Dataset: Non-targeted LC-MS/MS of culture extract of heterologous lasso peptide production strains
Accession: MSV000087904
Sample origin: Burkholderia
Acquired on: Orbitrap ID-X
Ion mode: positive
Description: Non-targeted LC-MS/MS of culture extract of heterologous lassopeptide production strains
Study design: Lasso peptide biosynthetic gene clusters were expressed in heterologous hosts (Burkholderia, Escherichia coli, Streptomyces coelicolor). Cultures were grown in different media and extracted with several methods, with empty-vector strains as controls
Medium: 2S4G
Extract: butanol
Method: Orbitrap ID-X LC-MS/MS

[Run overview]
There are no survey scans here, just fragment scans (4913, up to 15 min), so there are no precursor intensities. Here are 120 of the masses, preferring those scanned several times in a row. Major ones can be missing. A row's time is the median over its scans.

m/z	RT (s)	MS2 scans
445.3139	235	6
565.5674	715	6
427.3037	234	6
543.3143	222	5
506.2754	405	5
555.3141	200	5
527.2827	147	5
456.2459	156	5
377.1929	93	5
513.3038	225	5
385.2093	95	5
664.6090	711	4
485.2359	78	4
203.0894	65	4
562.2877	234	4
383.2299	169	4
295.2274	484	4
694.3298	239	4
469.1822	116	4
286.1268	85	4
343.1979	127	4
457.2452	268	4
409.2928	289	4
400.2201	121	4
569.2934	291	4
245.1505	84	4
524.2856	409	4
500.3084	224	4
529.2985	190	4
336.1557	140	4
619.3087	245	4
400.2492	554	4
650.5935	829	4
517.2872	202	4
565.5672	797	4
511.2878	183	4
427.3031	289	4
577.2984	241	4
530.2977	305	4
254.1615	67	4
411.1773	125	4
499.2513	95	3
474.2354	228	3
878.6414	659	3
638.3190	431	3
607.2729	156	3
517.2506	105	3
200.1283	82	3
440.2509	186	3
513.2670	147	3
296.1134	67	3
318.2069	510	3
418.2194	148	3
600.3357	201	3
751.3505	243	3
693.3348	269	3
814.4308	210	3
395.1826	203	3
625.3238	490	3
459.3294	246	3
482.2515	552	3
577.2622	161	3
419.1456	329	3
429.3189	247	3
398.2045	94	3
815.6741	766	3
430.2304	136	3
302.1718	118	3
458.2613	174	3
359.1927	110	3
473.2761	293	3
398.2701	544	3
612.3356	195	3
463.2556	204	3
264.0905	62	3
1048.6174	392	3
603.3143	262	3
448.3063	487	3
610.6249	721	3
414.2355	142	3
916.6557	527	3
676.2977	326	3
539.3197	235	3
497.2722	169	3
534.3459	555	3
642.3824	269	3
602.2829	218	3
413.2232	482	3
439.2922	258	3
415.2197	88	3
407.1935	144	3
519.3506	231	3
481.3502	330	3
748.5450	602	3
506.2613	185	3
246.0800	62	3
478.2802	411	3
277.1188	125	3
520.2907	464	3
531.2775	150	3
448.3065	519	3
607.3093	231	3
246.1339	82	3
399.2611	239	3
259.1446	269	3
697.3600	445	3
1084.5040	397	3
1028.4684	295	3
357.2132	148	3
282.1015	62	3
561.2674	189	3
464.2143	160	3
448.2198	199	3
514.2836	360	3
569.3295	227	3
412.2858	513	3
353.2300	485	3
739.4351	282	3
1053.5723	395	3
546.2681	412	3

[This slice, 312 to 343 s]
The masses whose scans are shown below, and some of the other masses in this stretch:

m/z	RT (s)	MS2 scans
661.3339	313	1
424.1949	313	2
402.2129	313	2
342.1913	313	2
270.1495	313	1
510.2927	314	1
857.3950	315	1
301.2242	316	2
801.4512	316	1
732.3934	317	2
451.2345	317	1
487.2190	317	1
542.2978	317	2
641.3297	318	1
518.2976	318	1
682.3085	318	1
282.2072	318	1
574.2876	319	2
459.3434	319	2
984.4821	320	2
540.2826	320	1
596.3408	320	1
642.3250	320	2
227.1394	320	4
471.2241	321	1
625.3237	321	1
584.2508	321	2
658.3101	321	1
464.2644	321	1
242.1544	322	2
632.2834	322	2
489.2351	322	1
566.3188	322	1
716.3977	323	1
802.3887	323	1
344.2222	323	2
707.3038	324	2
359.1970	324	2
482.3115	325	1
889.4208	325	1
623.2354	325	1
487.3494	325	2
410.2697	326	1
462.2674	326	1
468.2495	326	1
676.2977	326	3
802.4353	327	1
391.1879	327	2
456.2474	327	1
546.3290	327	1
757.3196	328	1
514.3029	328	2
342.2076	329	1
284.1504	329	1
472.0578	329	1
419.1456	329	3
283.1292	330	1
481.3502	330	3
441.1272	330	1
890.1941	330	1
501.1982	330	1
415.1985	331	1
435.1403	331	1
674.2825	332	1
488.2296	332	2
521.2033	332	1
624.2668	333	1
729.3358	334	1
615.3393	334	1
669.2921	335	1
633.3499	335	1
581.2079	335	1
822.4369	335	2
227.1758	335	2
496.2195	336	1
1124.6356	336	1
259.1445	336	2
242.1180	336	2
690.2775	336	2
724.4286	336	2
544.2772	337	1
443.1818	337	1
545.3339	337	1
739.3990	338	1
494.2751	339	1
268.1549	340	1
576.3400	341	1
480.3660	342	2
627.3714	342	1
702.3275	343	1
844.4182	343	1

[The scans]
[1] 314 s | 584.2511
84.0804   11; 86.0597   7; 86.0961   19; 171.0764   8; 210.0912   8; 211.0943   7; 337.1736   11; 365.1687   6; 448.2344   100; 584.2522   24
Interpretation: Low-mass fragments fit 171.0764 C7H11N2O3+, 86.0961 C5H12N+, 86.0597 C4H8NO+, 84.0804 C5H10N+. Candidate ion formulas, none certain: C32H34N5O6+, score 0.09.

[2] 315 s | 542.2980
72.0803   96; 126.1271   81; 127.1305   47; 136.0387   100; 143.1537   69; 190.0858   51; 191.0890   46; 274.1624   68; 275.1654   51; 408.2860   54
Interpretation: C28H40N5O6+; most likely C28H39N5O6 as [M+H]+. No structure assigned. A better scan would help confirm this.
Peaks: m/z 275.1654 C17H23O3+ | m/z 190.0858 C11H12NO2+ | m/z 143.1537 C8H19N2+ | m/z 136.0387 C7H6NO2+ | m/z 126.1271 C8H16N+ | m/z 72.0803 C4H10N+

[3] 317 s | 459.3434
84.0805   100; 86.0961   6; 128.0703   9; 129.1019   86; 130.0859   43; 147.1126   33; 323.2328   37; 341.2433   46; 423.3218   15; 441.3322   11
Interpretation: C24H47N2O6+; most likely C24H46N2O6 as [M+H]+. No structure assigned. Class: Carboxylic acids and derivatives.
Peaks: m/z 441.3322 C24H45N2O5+ (H2O lost) | m/z 423.3218 C24H43N2O4+ (2 H2O lost) | m/z 341.2433 C18H33N2O4+ (C6H14O2 lost) | m/z 147.1126 C6H15N2O2+ | m/z 130.0859 C6H12NO2+ | m/z 129.1019 C6H13N2O+ | m/z 128.0703 C6H10NO2+ | m/z 86.0961 C5H12N+ | m/z 84.0805 C5H10N+

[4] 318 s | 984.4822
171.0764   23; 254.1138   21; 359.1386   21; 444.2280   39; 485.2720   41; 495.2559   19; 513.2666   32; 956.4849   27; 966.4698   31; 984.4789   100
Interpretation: Neutral losses: H2O to 966.4698, CO to 956.4849. Low-mass fragments fit 171.0764 C7H11N2O3+.

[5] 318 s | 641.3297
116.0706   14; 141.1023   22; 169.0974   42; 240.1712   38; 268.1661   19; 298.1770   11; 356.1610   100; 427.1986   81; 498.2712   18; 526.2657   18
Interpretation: C32H45N6O8+; most likely C32H44N6O8 as [M+H]+. No structure assigned.
Peaks: m/z 526.2657 C27H36N5O6+ (C5H9NO2 lost) | m/z 498.2712 C26H36N5O5+ (C6H9NO3 lost) | m/z 427.1986 C22H27N4O5+ | m/z 356.1610 C19H22N3O4+ | m/z 298.1770 C14H24N3O4+ | m/z 268.1661 C13H22N3O3+ | m/z 240.1712 C12H22N3O2+ | m/z 169.0974 C8H13N2O2+ | m/z 141.1023 C7H13N2O+ | m/z 116.0706 C5H10NO2+

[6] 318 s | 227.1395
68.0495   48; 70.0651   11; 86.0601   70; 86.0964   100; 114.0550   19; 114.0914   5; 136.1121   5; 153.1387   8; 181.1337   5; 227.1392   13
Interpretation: Formula C11H18N2O3, ion [M+H]+. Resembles cyclo(L-Leu-L-4-Hyp) (CC(C)CC1NC(=O)C2CC(O)CN2C1=O) but not peak for peak; possibly an isomer.
Peaks: m/z 227.1392 C11H19N2O3+ precursor | m/z 181.1337 C10H17N2O+ (CH2O2 lost) | m/z 153.1387 C9H17N2+ (C2H2O3 lost) | m/z 136.1121 C9H14N+ (C2H5NO3 lost) | m/z 114.0914 C6H12NO+ (C5H7NO2 lost) | m/z 114.0550 C5H8NO2+ (C6H11NO lost) | m/z 86.0964 C5H12N+ (C6H7NO3 lost) | m/z 86.0601 C4H8NO+ (C7H11NO2 lost) | m/z 70.0651 C4H8N+ (C7H11NO3 lost) | m/z 68.0495 C4H6N+ (C7H13NO3 lost)

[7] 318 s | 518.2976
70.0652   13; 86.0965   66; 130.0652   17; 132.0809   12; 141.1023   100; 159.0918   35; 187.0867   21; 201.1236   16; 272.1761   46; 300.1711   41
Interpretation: C26H40N5O6+; most likely C26H39N5O6 as [M+H]+. No structure assigned. Class: Polypeptides.
Peaks: m/z 300.1711 C17H22N3O2+ | m/z 272.1761 C16H22N3O+ | m/z 201.1236 C9H17N2O3+ | m/z 187.0867 C11H11N2O+ | m/z 159.0918 C10H11N2+ | m/z 141.1023 C7H13N2O+ | m/z 132.0809 C9H10N+ | m/z 130.0652 C9H8N+ | m/z 86.0965 C5H12N+ | m/z 70.0652 C4H8N+

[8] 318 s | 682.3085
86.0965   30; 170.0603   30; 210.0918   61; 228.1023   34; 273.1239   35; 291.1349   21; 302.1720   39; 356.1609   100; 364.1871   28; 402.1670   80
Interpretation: Low-mass fragments fit 86.0965 C5H12N+.

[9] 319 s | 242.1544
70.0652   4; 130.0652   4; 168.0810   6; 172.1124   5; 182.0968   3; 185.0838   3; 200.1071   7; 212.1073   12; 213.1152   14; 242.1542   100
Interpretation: The ion is C16H20NO+.
Peaks: m/z 242.1542 C16H20NO+ precursor | m/z 213.1152 C14H15NO+• | m/z 212.1073 C14H14NO+ (C2H6 lost) | m/z 200.1071 C13H14NO+ (C3H6 lost) | m/z 185.0838 C12H11NO+• | m/z 182.0968 C13H12N+ (C3H8O lost) | m/z 172.1124 C12H14N+ (C4H6O lost) | m/z 168.0810 C12H10N+ (C4H10O lost) | m/z 130.0652 C9H8N+ (C7H12O lost) | m/z 70.0652 C4H8N+ (C12H12O lost)

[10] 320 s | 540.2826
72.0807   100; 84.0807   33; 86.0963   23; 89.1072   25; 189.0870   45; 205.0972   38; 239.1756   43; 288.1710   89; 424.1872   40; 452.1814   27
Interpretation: C26H39N5NaO6+; most likely C26H39N5O6 as [M+Na]+. No structure assigned. Another ion of the same compound would help confirm this.
Peaks: m/z 424.1872 C23H26N3O5+ | m/z 288.1710 C16H22N3O2+ | m/z 239.1756 C13H23N2O2+ | m/z 205.0972 C11H13N2O2+ | m/z 189.0870 C7H13N2O4+ | m/z 89.1072 C4H13N2+ | m/z 86.0963 C5H12N+ | m/z 84.0807 C5H10N+ | m/z 72.0807 C4H10N+

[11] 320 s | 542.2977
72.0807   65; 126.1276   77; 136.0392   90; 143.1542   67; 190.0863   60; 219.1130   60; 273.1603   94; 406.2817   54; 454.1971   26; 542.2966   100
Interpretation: C28H40N5O6+; most likely C28H39N5O6 as [M+H]+. No structure assigned. Class: Benzene and substituted derivatives.
Peaks: m/z 542.2966 C28H40N5O6+ precursor | m/z 454.1971 C24H28N3O6+ (C4H12N2 lost) | m/z 406.2817 C21H36N5O3+ (C7H4O3 lost) | m/z 273.1603 C16H21N2O2+ | m/z 219.1130 C12H15N2O2+ | m/z 190.0863 C11H12NO2+ | m/z 143.1542 C8H19N2+ | m/z 136.0392 C7H6NO2+ | m/z 126.1276 C8H16N+ | m/z 72.0807 C4H10N+

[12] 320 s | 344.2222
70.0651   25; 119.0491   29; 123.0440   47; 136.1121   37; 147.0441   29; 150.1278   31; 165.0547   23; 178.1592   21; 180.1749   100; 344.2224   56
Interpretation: C21H30NO3+; most likely C21H29NO3 as [M+H]+. No structure assigned. Class: Carboxylic acids and derivatives.
Peaks: m/z 344.2224 C21H30NO3+ precursor | m/z 180.1749 C12H22N+ (C9H8O3 lost) | m/z 178.1592 C12H20N+ (C9H10O3 lost) | m/z 165.0547 C9H9O3+ (C12H21N lost) | m/z 150.1278 C10H16N+ (C11H14O3 lost) | m/z 147.0441 C9H7O2+ (C12H23NO lost) | m/z 136.1121 C9H14N+ | m/z 123.0440 C7H7O2+ | m/z 119.0491 C8H7O+ | m/z 70.0651 C4H8N+

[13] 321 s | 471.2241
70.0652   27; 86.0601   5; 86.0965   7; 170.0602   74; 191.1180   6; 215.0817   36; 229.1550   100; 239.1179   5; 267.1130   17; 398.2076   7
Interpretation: Ion formula probably C24H31N4O6+. Another ion of the same compound would help confirm this.
Peaks: m/z 398.2076 C22H28N3O4+ (C2H3NO2 lost) | m/z 267.1130 C16H15N2O2+ | m/z 239.1179 C15H15N2O+ | m/z 229.1550 C11H21N2O3+ | m/z 215.0817 C12H11N2O2+ | m/z 191.1180 C11H15N2O+ | m/z 170.0602 C11H8NO+ | m/z 86.0965 C5H12N+ | m/z 86.0601 C4H8NO+ | m/z 70.0652 C4H8N+

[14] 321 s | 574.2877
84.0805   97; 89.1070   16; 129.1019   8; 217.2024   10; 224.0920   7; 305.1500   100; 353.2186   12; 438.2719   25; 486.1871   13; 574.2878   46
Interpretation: Ion formula probably C28H40N5O8+.
Peaks: m/z 574.2878 C28H40N5O8+ precursor | m/z 486.1871 C24H28N3O8+ (C4H12N2 lost) | m/z 438.2719 C21H36N5O5+ (C7H4O3 lost) | m/z 353.2186 C17H29N4O4+ | m/z 305.1500 C16H21N2O4+ | m/z 224.0920 C11H14NO4+ | m/z 217.2024 C10H25N4O+ | m/z 129.1019 C6H13N2O+ | m/z 89.1070 C4H13N2+ | m/z 84.0805 C5H10N+

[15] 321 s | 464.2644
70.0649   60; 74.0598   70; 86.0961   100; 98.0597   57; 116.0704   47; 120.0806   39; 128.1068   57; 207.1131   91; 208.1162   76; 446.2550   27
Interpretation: The ion is C25H38NO7+. A better scan would help confirm this.
Peaks: m/z 446.2550 C25H36NO6+ (H2O lost) | m/z 128.1068 C7H14NO+ | m/z 120.0806 C8H10N+ | m/z 116.0704 C5H10NO2+ | m/z 98.0597 C5H8NO+ | m/z 86.0961 C5H12N+ | m/z 74.0598 C3H8NO+ | m/z 70.0649 C4H8N+

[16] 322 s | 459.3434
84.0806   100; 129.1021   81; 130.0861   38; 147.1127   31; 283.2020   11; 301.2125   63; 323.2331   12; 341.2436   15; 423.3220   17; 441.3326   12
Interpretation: C24H47N2O6+; most likely C24H46N2O6 as [M+H]+. No structure assigned.
Peaks: m/z 441.3326 C24H45N2O5+ (H2O lost) | m/z 423.3220 C24H43N2O4+ (2 H2O lost) | m/z 341.2436 C18H33N2O4+ (C6H14O2 lost) | m/z 301.2125 C15H29N2O4+ (C9H18O2 lost) | m/z 283.2020 C15H27N2O3+ (C9H20O3 lost) | m/z 147.1127 C6H15N2O2+ | m/z 130.0861 C6H12NO2+ | m/z 129.1021 C6H13N2O+ | m/z 84.0806 C5H10N+

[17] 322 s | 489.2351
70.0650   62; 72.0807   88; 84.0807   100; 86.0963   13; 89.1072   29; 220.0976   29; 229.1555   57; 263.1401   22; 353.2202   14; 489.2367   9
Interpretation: [M+H]+ of C24H32N4O7; best candidate, uncertain: Cepaciachelin, NCCCCNC(=O)C(CCCCNC(=O)c1cccc(O)c1O)NC(=O)c1cccc(O)c1O. Class: Benzene and substituted derivatives. A better scan would help confirm this.
Peaks: m/z 489.2367 C24H33N4O7+ precursor | m/z 263.1401 C14H19N2O3+ | m/z 229.1555 C11H21N2O3+ | m/z 220.0976 C12H14NO3+ | m/z 89.1072 C4H13N2+ | m/z 86.0963 C5H12N+ | m/z 84.0807 C5H10N+ | m/z 72.0807 C4H10N+ | m/z 70.0650 C4H8N+
Candidates for C24H32N4O7 [M+H]+, with the chance of each: Cepaciachelin, NCCCCNC(=O)C(CCCCNC(=O)c1cccc(O)c1O)NC(=O)c1cccc(O)c1O: 63% | none of these: 37%

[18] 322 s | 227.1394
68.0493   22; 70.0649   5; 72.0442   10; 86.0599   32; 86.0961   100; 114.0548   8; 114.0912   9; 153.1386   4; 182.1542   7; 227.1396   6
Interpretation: C11H18N2O3, [M+H]+: cyclo(L-Leu-L-4-Hyp) or an isomer (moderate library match). CC(C)CC1NC(=O)C2CC(O)CN2C1=O.
Peaks: m/z 227.1396 C11H19N2O3+ precursor | m/z 153.1386 C9H17N2+ (C2H2O3 lost) | m/z 114.0912 C6H12NO+ (C5H7NO2 lost) | m/z 114.0548 C5H8NO2+ (C6H11NO lost) | m/z 86.0961 C5H12N+ (C6H7NO3 lost) | m/z 86.0599 C4H8NO+ (C7H11NO2 lost) | m/z 68.0493 C4H6N+ (C7H13NO3 lost)

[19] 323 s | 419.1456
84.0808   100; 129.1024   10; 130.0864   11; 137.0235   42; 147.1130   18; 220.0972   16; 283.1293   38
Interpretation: [M+H]+ of C20H22N2O8; best candidate, uncertain: Azotochelin, O=C(NCCCCC(NC(=O)c1cccc(O)c1O)C(=O)O)c1cccc(O)c1O.
Peaks: m/z 283.1293 C13H19N2O5+ (C7H4O3 lost) | m/z 220.0972 C12H14NO3+ (C8H9NO5 lost) | m/z 147.1130 C6H15N2O2+ | m/z 137.0235 C7H5O3+ | m/z 130.0864 C6H12NO2+ | m/z 129.1024 C6H13N2O+ | m/z 84.0808 C5H10N+
Candidates for C20H22N2O8 [M+H]+, with the chance of each: Azotochelin, O=C(NCCCCC(NC(=O)c1cccc(O)c1O)C(=O)O)c1cccc(O)c1O: 68% | none of these: 32%

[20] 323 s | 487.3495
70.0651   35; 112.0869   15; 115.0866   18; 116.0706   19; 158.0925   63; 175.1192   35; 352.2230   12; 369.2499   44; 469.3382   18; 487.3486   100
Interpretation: C24H47N4O6+; most likely C24H46N4O6 as [M+H]+. No structure assigned.
Peaks: m/z 487.3486 C24H47N4O6+ precursor | m/z 469.3382 C24H45N4O5+ (H2O lost) | m/z 369.2499 C18H33N4O4+ (C6H14O2 lost) | m/z 175.1192 C6H15N4O2+ | m/z 158.0925 C6H12N3O2+ | m/z 116.0706 C5H10NO2+ | m/z 115.0866 C5H11N2O+ | m/z 112.0869 C5H10N3+ | m/z 70.0651 C4H8N+

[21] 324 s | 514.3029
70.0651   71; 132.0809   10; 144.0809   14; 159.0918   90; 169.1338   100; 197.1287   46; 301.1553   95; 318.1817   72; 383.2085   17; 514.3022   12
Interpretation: C27H40N5O5+; most likely C27H39N5O5 as [M+H]+. No structure assigned. Class: Polypeptides.
Peaks: m/z 514.3022 C27H40N5O5+ precursor | m/z 383.2085 C21H27N4O3+ (C6H13NO2 lost) | m/z 318.1817 C17H24N3O3+ (C10H16N2O2 lost) | m/z 301.1553 C17H21N2O3+ | m/z 197.1287 C10H17N2O2+ | m/z 169.1338 C9H17N2O+ | m/z 159.0918 C10H11N2+ | m/z 144.0809 C10H10N+ | m/z 132.0809 C9H10N+ | m/z 70.0651 C4H8N+

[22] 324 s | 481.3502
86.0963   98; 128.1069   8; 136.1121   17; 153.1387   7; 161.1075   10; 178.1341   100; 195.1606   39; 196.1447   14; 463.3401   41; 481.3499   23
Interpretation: C24H45N6O4+; most likely C24H44N6O4 as [M+H]+. No structure assigned. Class: Carboxylic acids and derivatives.
Peaks: m/z 481.3499 C24H45N6O4+ precursor | m/z 463.3401 C24H43N6O3+ (H2O lost) | m/z 196.1447 C10H18N3O+ | m/z 195.1606 C10H19N4+ | m/z 178.1341 C10H16N3+ | m/z 161.1075 C10H13N2+ | m/z 153.1387 C9H17N2+ | m/z 136.1121 C9H14N+ | m/z 128.1069 C7H14NO+ | m/z 86.0963 C5H12N+

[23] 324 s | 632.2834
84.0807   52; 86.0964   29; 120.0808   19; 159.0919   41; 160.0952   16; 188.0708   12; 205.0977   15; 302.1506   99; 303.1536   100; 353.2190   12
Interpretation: C32H38N7O7+; most likely C32H37N7O7 as [M+H]+. No structure assigned. Class: Polypeptides. A better scan would help confirm this.
Peaks: m/z 353.2190 C17H29N4O4+ | m/z 303.1536 C11H21N5O5+• | m/z 302.1506 C16H20N3O3+ | m/z 205.0977 C11H13N2O2+ | m/z 188.0708 C11H10NO2+ | m/z 159.0919 C10H11N2+ | m/z 120.0808 C8H10N+ | m/z 86.0964 C5H12N+ | m/z 84.0807 C5H10N+

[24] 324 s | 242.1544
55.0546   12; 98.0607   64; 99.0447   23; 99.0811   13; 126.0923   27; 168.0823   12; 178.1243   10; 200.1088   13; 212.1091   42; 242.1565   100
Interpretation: Low-mass fragments fit 98.0607 C5H8NO+, 55.0546 C4H7+.

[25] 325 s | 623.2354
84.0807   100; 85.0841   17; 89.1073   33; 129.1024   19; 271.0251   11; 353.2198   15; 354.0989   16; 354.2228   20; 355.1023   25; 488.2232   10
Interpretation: Low-mass fragments fit 129.1024 C6H13N2O+, 89.1073 C4H13N2+, 84.0807 C5H10N+.

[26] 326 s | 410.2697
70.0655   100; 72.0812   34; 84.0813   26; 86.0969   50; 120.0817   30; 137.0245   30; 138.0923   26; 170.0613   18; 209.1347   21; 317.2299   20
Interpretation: Low-mass fragments fit 86.0969 C5H12N+, 84.0813 C5H10N+, 72.0812 C4H10N+, 70.0655 C4H8N+.

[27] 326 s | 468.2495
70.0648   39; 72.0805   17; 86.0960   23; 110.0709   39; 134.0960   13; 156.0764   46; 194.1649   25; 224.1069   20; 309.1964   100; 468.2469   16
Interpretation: Ion formula probably C26H34N3O5+.
Peaks: m/z 468.2469 C26H34N3O5+ precursor | m/z 309.1964 C20H25N2O+ (C6H9NO4 lost) | m/z 224.1069 C15H14NO+ | m/z 194.1649 C11H20N3+ | m/z 156.0764 C6H10N3O2+ | m/z 134.0960 C9H12N+ | m/z 110.0709 C5H8N3+ | m/z 86.0960 C5H12N+ | m/z 72.0805 C4H10N+ | m/z 70.0648 C4H8N+

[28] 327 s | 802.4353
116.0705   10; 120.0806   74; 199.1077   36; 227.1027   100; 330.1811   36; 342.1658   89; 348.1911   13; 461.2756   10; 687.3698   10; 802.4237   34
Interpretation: Low-mass fragments fit 120.0806 C8H10N+, 116.0705 C5H10NO2+.

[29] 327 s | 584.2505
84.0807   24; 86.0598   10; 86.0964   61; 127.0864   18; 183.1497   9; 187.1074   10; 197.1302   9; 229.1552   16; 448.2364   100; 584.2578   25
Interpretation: Low-mass fragments fit 127.0864 C6H11N2O+, 86.0964 C5H12N+, 86.0598 C4H8NO+, 84.0807 C5H10N+. Candidate ion formulas, none certain: C32H34N5O6+, score 0.09.

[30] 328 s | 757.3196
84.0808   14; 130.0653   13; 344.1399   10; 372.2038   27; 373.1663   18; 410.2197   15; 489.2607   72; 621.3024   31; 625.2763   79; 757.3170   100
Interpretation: Neutral losses: C5H8O4 to 625.2763. Low-mass fragments fit 130.0653 C9H8N+, 84.0808 C5H10N+. Candidate ion formulas, none certain: C38H49N2O14+, score 0.32.

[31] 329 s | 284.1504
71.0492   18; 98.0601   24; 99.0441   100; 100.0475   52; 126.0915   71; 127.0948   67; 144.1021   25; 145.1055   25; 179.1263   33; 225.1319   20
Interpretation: Ion formula probably C14H22NO5+. A better scan would help confirm this.

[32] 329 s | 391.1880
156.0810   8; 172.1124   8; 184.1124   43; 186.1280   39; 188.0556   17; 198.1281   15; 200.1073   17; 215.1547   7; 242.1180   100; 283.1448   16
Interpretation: Reads as calcium adduct ion (CaC17H32N2O4Na+).

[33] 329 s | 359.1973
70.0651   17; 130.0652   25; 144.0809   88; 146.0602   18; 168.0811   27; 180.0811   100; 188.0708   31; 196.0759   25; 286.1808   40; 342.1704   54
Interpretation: C20H27N2O4+; most likely C20H26N2O4 as [M+H]+. No structure assigned.
Peaks: m/z 342.1704 C20H24NO4+ (NH3 lost) | m/z 286.1808 C18H24NO2+ (C2H3NO2 lost) | m/z 196.0759 C13H10NO+ (C7H17NO3 lost) | m/z 188.0708 C11H10NO2+ (C9H17NO2 lost) | m/z 180.0811 C13H10N+ (C7H17NO4 lost) | m/z 168.0811 C12H10N+ (C8H17NO4 lost) | m/z 146.0602 C9H8NO+ | m/z 144.0809 C10H10N+ | m/z 130.0652 C9H8N+ | m/z 70.0651 C4H8N+
Candidates for C20H26N2O4 [M+H]+, with the chance of each: O=C(O)CCCCCCCC1NC(C(=O)O)Cc2c1[nH]c1ccccc21 (in silico): 15% | none of these: 85%

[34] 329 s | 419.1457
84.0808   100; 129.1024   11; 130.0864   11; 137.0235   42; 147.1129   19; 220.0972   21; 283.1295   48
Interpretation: [M+H]+ of C20H22N2O8; best candidate, uncertain: Azotochelin, O=C(NCCCCC(NC(=O)c1cccc(O)c1O)C(=O)O)c1cccc(O)c1O.
Peaks: m/z 283.1295 C13H19N2O5+ (C7H4O3 lost) | m/z 220.0972 C12H14NO3+ (C8H9NO5 lost) | m/z 147.1129 C6H15N2O2+ | m/z 137.0235 C7H5O3+ | m/z 130.0864 C6H12NO2+ | m/z 129.1024 C6H13N2O+ | m/z 84.0808 C5H10N+
Candidates for C20H22N2O8 [M+H]+, with the chance of each: Azotochelin, O=C(NCCCCC(NC(=O)c1cccc(O)c1O)C(=O)O)c1cccc(O)c1O: 68% | none of these: 32%

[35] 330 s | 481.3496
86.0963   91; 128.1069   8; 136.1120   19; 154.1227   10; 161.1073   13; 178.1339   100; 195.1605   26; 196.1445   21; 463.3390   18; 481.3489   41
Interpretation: C24H45N6O4+; most likely C24H44N6O4 as [M+H]+. No structure assigned. Class: Carboxylic acids and derivatives.
Peaks: m/z 481.3489 C24H45N6O4+ precursor | m/z 463.3390 C24H43N6O3+ (H2O lost) | m/z 196.1445 C10H18N3O+ | m/z 195.1605 C10H19N4+ | m/z 178.1339 C10H16N3+ | m/z 161.1073 C10H13N2+ | m/z 154.1227 C9H16NO+ | m/z 136.1120 C9H14N+ | m/z 128.1069 C7H14NO+ | m/z 86.0963 C5H12N+

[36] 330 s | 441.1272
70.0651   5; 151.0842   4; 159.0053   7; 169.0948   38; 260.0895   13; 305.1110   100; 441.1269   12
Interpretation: Appears at about the same time as scan 19, and the two masses fit one molecule, C20H22N2O8, as [M+H]+ there and [M+Na]+ here. [M+Na]+ of C20H22N2O8; best candidate, uncertain: Azotochelin, O=C(NCCCCC(NC(=O)c1cccc(O)c1O)C(=O)O)c1cccc(O)c1O.
Peaks: m/z 441.1269 C20H22N2NaO8+ precursor | m/z 305.1110 C13H18N2NaO5+ (C7H4O3 lost) | m/z 260.0895 C12H15NNaO4+ (C8H7NO4 lost) | m/z 169.0948 C6H14N2NaO2+ | m/z 159.0053 C7H4NaO3+ | m/z 70.0651 C4H8N+
Candidates for C20H22N2O8 [M+Na]+, with the chance of each: Azotochelin, O=C(NCCCCC(NC(=O)c1cccc(O)c1O)C(=O)O)c1cccc(O)c1O: 50% | none of these: 50%

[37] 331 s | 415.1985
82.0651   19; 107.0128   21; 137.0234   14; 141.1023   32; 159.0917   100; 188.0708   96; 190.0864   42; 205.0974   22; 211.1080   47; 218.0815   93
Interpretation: C21H27N4O5+; most likely C21H26N4O5 as [M+H]+. No structure assigned.
Peaks: m/z 218.0815 C12H12NO3+ (C9H15N3O2 lost) | m/z 211.1080 C10H15N2O3+ | m/z 205.0974 C11H13N2O2+ | m/z 190.0864 C11H12NO2+ | m/z 188.0708 C11H10NO2+ | m/z 159.0917 C10H11N2+ | m/z 141.1023 C7H13N2O+ | m/z 137.0234 C7H5O3+ | m/z 82.0651 C5H8N+

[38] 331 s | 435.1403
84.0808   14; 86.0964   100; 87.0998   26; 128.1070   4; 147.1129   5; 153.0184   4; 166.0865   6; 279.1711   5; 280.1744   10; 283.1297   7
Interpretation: Low-mass fragments fit 166.0865 C9H12NO2+, 86.0964 C5H12N+, 84.0808 C5H10N+. Candidate ion formulas, none certain: C20H23N2O9+, score 0.38.

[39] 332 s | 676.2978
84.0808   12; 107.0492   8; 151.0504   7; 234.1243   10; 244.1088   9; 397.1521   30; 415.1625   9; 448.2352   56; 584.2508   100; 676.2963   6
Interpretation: Low-mass fragments fit 107.0492 C7H7O+, 84.0808 C5H10N+.

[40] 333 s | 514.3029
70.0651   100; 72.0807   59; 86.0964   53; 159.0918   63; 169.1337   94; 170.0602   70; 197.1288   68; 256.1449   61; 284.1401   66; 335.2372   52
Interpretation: C27H40N5O5+; most likely C27H39N5O5 as [M+H]+. No structure assigned.
Peaks: m/z 335.2372 C24H31O+ (C3H9N5O4 lost) | m/z 284.1401 C16H18N3O2+ | m/z 256.1449 C15H18N3O+ | m/z 197.1288 C10H17N2O2+ | m/z 170.0602 C11H8NO+ | m/z 169.1337 C9H17N2O+ | m/z 159.0918 C10H11N2+ | m/z 86.0964 C5H12N+ | m/z 72.0807 C4H10N+ | m/z 70.0651 C4H8N+

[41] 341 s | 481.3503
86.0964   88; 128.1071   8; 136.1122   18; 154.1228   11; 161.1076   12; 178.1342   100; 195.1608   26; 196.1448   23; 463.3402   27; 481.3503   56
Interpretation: C24H45N6O4+; most likely C24H44N6O4 as [M+H]+. No structure assigned.
Peaks: m/z 481.3503 C24H45N6O4+ precursor | m/z 463.3402 C24H43N6O3+ (H2O lost) | m/z 196.1448 C10H18N3O+ | m/z 195.1608 C10H19N4+ | m/z 178.1342 C10H16N3+ | m/z 161.1076 C10H13N2+ | m/z 154.1228 C9H16NO+ | m/z 136.1122 C9H14N+ | m/z 128.1071 C7H14NO+ | m/z 86.0964 C5H12N+

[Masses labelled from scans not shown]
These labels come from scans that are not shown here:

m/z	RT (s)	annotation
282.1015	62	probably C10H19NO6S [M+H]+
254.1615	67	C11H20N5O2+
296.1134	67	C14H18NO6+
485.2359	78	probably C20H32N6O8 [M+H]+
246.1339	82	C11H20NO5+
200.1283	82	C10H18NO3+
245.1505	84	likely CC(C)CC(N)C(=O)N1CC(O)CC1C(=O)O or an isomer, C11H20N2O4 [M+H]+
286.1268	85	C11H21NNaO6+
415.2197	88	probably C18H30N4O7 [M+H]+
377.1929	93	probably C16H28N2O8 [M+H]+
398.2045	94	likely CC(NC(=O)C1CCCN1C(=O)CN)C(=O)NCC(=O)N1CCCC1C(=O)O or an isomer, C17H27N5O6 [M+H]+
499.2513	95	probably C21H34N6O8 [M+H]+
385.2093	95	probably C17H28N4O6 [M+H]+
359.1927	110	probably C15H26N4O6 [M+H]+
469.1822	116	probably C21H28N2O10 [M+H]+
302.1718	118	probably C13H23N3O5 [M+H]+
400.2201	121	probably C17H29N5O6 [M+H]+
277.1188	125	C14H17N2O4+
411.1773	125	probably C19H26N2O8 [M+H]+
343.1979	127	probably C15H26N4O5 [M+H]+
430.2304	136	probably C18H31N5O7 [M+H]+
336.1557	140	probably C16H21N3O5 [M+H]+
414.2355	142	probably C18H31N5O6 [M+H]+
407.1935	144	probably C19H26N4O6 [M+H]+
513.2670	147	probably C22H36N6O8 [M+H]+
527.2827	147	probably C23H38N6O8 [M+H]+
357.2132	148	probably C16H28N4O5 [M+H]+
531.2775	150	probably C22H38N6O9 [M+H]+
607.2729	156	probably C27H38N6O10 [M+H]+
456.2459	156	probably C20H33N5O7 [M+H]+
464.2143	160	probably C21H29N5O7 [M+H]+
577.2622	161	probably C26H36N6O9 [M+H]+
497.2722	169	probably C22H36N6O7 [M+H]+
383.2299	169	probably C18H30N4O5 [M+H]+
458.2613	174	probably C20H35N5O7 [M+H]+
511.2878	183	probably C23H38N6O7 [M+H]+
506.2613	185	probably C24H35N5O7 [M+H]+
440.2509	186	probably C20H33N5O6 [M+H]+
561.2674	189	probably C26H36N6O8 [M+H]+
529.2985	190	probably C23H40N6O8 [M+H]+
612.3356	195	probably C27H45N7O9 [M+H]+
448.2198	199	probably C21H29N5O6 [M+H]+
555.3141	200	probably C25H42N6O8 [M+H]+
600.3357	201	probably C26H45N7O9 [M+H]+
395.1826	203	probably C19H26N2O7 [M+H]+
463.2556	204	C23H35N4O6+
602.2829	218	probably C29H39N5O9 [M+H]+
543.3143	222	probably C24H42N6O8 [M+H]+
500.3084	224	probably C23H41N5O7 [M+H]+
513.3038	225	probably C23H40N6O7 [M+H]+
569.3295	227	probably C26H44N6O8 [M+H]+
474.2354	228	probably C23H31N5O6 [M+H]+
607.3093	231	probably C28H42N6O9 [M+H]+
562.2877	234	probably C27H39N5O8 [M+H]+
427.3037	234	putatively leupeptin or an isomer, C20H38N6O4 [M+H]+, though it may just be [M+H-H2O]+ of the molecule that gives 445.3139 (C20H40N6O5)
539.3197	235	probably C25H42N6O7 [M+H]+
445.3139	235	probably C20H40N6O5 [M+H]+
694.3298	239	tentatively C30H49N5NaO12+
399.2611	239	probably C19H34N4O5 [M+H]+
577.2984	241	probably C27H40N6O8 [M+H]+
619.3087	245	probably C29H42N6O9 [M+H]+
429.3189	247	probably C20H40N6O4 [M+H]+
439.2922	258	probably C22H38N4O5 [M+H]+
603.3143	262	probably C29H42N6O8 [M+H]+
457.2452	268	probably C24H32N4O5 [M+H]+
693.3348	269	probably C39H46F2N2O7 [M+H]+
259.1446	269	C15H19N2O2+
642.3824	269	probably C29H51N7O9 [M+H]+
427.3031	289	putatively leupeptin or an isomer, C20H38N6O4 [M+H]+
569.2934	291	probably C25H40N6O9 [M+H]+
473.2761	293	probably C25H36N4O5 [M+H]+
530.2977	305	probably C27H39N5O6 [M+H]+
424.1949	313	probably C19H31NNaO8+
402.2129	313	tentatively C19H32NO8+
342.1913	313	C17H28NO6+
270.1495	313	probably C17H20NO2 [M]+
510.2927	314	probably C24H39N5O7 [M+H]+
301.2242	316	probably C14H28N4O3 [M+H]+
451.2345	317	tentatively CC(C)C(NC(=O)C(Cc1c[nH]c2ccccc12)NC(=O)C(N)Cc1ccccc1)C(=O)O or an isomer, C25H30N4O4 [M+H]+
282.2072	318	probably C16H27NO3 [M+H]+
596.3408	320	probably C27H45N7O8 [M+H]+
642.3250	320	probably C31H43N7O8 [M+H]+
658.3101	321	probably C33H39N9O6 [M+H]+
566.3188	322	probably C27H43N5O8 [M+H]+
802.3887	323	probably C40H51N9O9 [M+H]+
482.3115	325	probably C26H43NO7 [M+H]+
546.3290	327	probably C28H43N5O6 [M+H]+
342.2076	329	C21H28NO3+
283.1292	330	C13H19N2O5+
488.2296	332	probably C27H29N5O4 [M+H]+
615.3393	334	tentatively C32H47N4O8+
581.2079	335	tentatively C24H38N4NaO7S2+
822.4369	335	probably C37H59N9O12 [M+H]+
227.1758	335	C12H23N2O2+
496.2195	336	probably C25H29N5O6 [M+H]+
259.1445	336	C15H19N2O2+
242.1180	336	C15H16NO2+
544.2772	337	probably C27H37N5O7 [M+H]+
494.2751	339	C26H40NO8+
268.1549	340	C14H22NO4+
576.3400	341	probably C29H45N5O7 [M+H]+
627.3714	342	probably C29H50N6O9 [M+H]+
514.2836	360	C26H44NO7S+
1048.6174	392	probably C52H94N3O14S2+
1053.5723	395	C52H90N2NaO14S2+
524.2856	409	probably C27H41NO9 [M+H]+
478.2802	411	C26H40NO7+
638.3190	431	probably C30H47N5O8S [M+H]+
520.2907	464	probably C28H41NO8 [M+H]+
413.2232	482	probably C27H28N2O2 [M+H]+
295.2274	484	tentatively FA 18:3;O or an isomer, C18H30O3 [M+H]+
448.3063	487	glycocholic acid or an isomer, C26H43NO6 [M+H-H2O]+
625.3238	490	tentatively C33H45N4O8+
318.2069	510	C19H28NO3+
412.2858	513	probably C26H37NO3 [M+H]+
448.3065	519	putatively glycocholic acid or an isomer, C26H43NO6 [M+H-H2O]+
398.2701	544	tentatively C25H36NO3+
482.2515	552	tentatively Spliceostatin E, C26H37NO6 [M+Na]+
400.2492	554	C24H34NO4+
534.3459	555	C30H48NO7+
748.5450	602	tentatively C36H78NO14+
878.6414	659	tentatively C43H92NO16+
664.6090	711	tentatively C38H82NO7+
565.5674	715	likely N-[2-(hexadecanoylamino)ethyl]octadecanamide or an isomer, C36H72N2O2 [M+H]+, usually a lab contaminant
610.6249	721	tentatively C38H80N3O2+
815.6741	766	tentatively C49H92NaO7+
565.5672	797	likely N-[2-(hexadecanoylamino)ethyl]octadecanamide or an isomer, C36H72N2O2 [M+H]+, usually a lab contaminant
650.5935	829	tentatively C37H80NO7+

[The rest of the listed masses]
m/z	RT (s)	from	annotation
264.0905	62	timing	probably [M+H-H2O]+ of the molecule that gives 282.1015 (C10H19NO6S)
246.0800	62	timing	probably [M+H-2H2O]+ of the molecule that gives 282.1015 (C10H19NO6S)
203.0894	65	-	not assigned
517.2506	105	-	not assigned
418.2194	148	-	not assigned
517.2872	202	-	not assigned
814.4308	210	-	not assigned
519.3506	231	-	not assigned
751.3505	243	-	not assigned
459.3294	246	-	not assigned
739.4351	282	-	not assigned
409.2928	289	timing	probably [M+H-H2O]+ of the molecule that gives 427.3031 (putatively leupeptin or an isomer)
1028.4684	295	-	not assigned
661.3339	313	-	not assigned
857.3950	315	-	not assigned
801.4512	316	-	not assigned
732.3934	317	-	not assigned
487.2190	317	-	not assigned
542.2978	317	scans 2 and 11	probably C28H39N5O6 [M+H]+
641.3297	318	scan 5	probably C32H44N6O8 [M+H]+
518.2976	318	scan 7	probably C26H39N5O6 [M+H]+
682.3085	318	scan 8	not assigned
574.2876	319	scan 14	tentatively C28H40N5O8+
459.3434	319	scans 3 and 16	probably C24H46N2O6 [M+H]+
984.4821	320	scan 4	not assigned
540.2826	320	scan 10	probably C26H39N5O6 [M+Na]+
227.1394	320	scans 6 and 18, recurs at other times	tentatively cyclo(L-Leu-L-4-Hyp) or an isomer, C11H18N2O3 [M+H]+ (perhaps background, or a peak's tail)
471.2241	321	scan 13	tentatively C24H31N4O6+
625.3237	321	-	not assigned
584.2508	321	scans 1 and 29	not assigned
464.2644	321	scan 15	probably C25H38NO7+
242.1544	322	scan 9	C16H20NO+
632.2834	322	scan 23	probably C32H37N7O7 [M+H]+
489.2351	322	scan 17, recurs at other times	tentatively Cepaciachelin, C24H32N4O7 [M+H]+ (perhaps background, or a peak's tail)
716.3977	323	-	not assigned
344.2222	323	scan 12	probably C21H29NO3 [M+H]+
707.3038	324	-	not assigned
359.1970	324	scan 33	probably C20H26N2O4 [M+H]+
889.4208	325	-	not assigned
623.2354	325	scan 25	not assigned
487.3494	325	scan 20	probably C24H46N4O6 [M+H]+
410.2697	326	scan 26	not assigned
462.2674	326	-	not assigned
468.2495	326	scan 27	tentatively C26H34N3O5+
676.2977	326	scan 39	not assigned
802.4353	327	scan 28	not assigned
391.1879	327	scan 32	probably a calcium adduct ion
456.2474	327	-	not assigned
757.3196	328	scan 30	not assigned
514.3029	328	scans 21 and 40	probably C27H39N5O5 [M+H]+
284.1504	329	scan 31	tentatively C14H22NO5+
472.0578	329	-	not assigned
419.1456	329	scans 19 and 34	tentatively Azotochelin, C20H22N2O8 [M+H]+
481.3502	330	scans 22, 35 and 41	probably C24H44N6O4 [M+H]+
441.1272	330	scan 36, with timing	probably [M+Na]+ of the molecule that gives 419.1456 (tentatively Azotochelin)
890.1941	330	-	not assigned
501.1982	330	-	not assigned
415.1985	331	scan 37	probably C21H26N4O5 [M+H]+
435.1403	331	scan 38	not assigned
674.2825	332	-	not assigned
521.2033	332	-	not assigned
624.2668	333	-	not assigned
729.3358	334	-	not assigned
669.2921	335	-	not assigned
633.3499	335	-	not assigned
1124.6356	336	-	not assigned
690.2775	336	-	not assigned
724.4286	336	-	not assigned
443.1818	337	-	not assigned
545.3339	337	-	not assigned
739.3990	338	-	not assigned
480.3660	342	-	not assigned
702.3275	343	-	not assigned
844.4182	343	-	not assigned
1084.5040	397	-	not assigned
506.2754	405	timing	probably [M+H-H2O]+ of the molecule that gives 524.2856 (C27H41NO9)
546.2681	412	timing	probably [M+Na]+ of the molecule that gives 524.2856 (C27H41NO9)
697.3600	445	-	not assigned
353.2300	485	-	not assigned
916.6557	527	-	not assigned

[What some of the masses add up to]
- At 62 s, 3 masses probably come from one molecule, C10H19NO6S: 282.1015 [M+H]+, 264.0905 [M+H-H2O]+ and 246.0800 [M+H-2H2O]+.
- At 289 s, 2 masses probably come from one molecule, putatively leupeptin or an isomer (C20H38N6O4): 427.3031 [M+H]+ and 409.2928 [M+H-H2O]+.
- At 329 s, 2 masses probably come from one molecule, tentatively Azotochelin (C20H22N2O8): 419.1456 [M+H]+ and 441.1272 [M+Na]+.
- At 409 s, 3 masses probably come from one molecule, C27H41NO9: 524.2856 [M+H]+, 546.2681 [M+Na]+ and 506.2754 [M+H-H2O]+.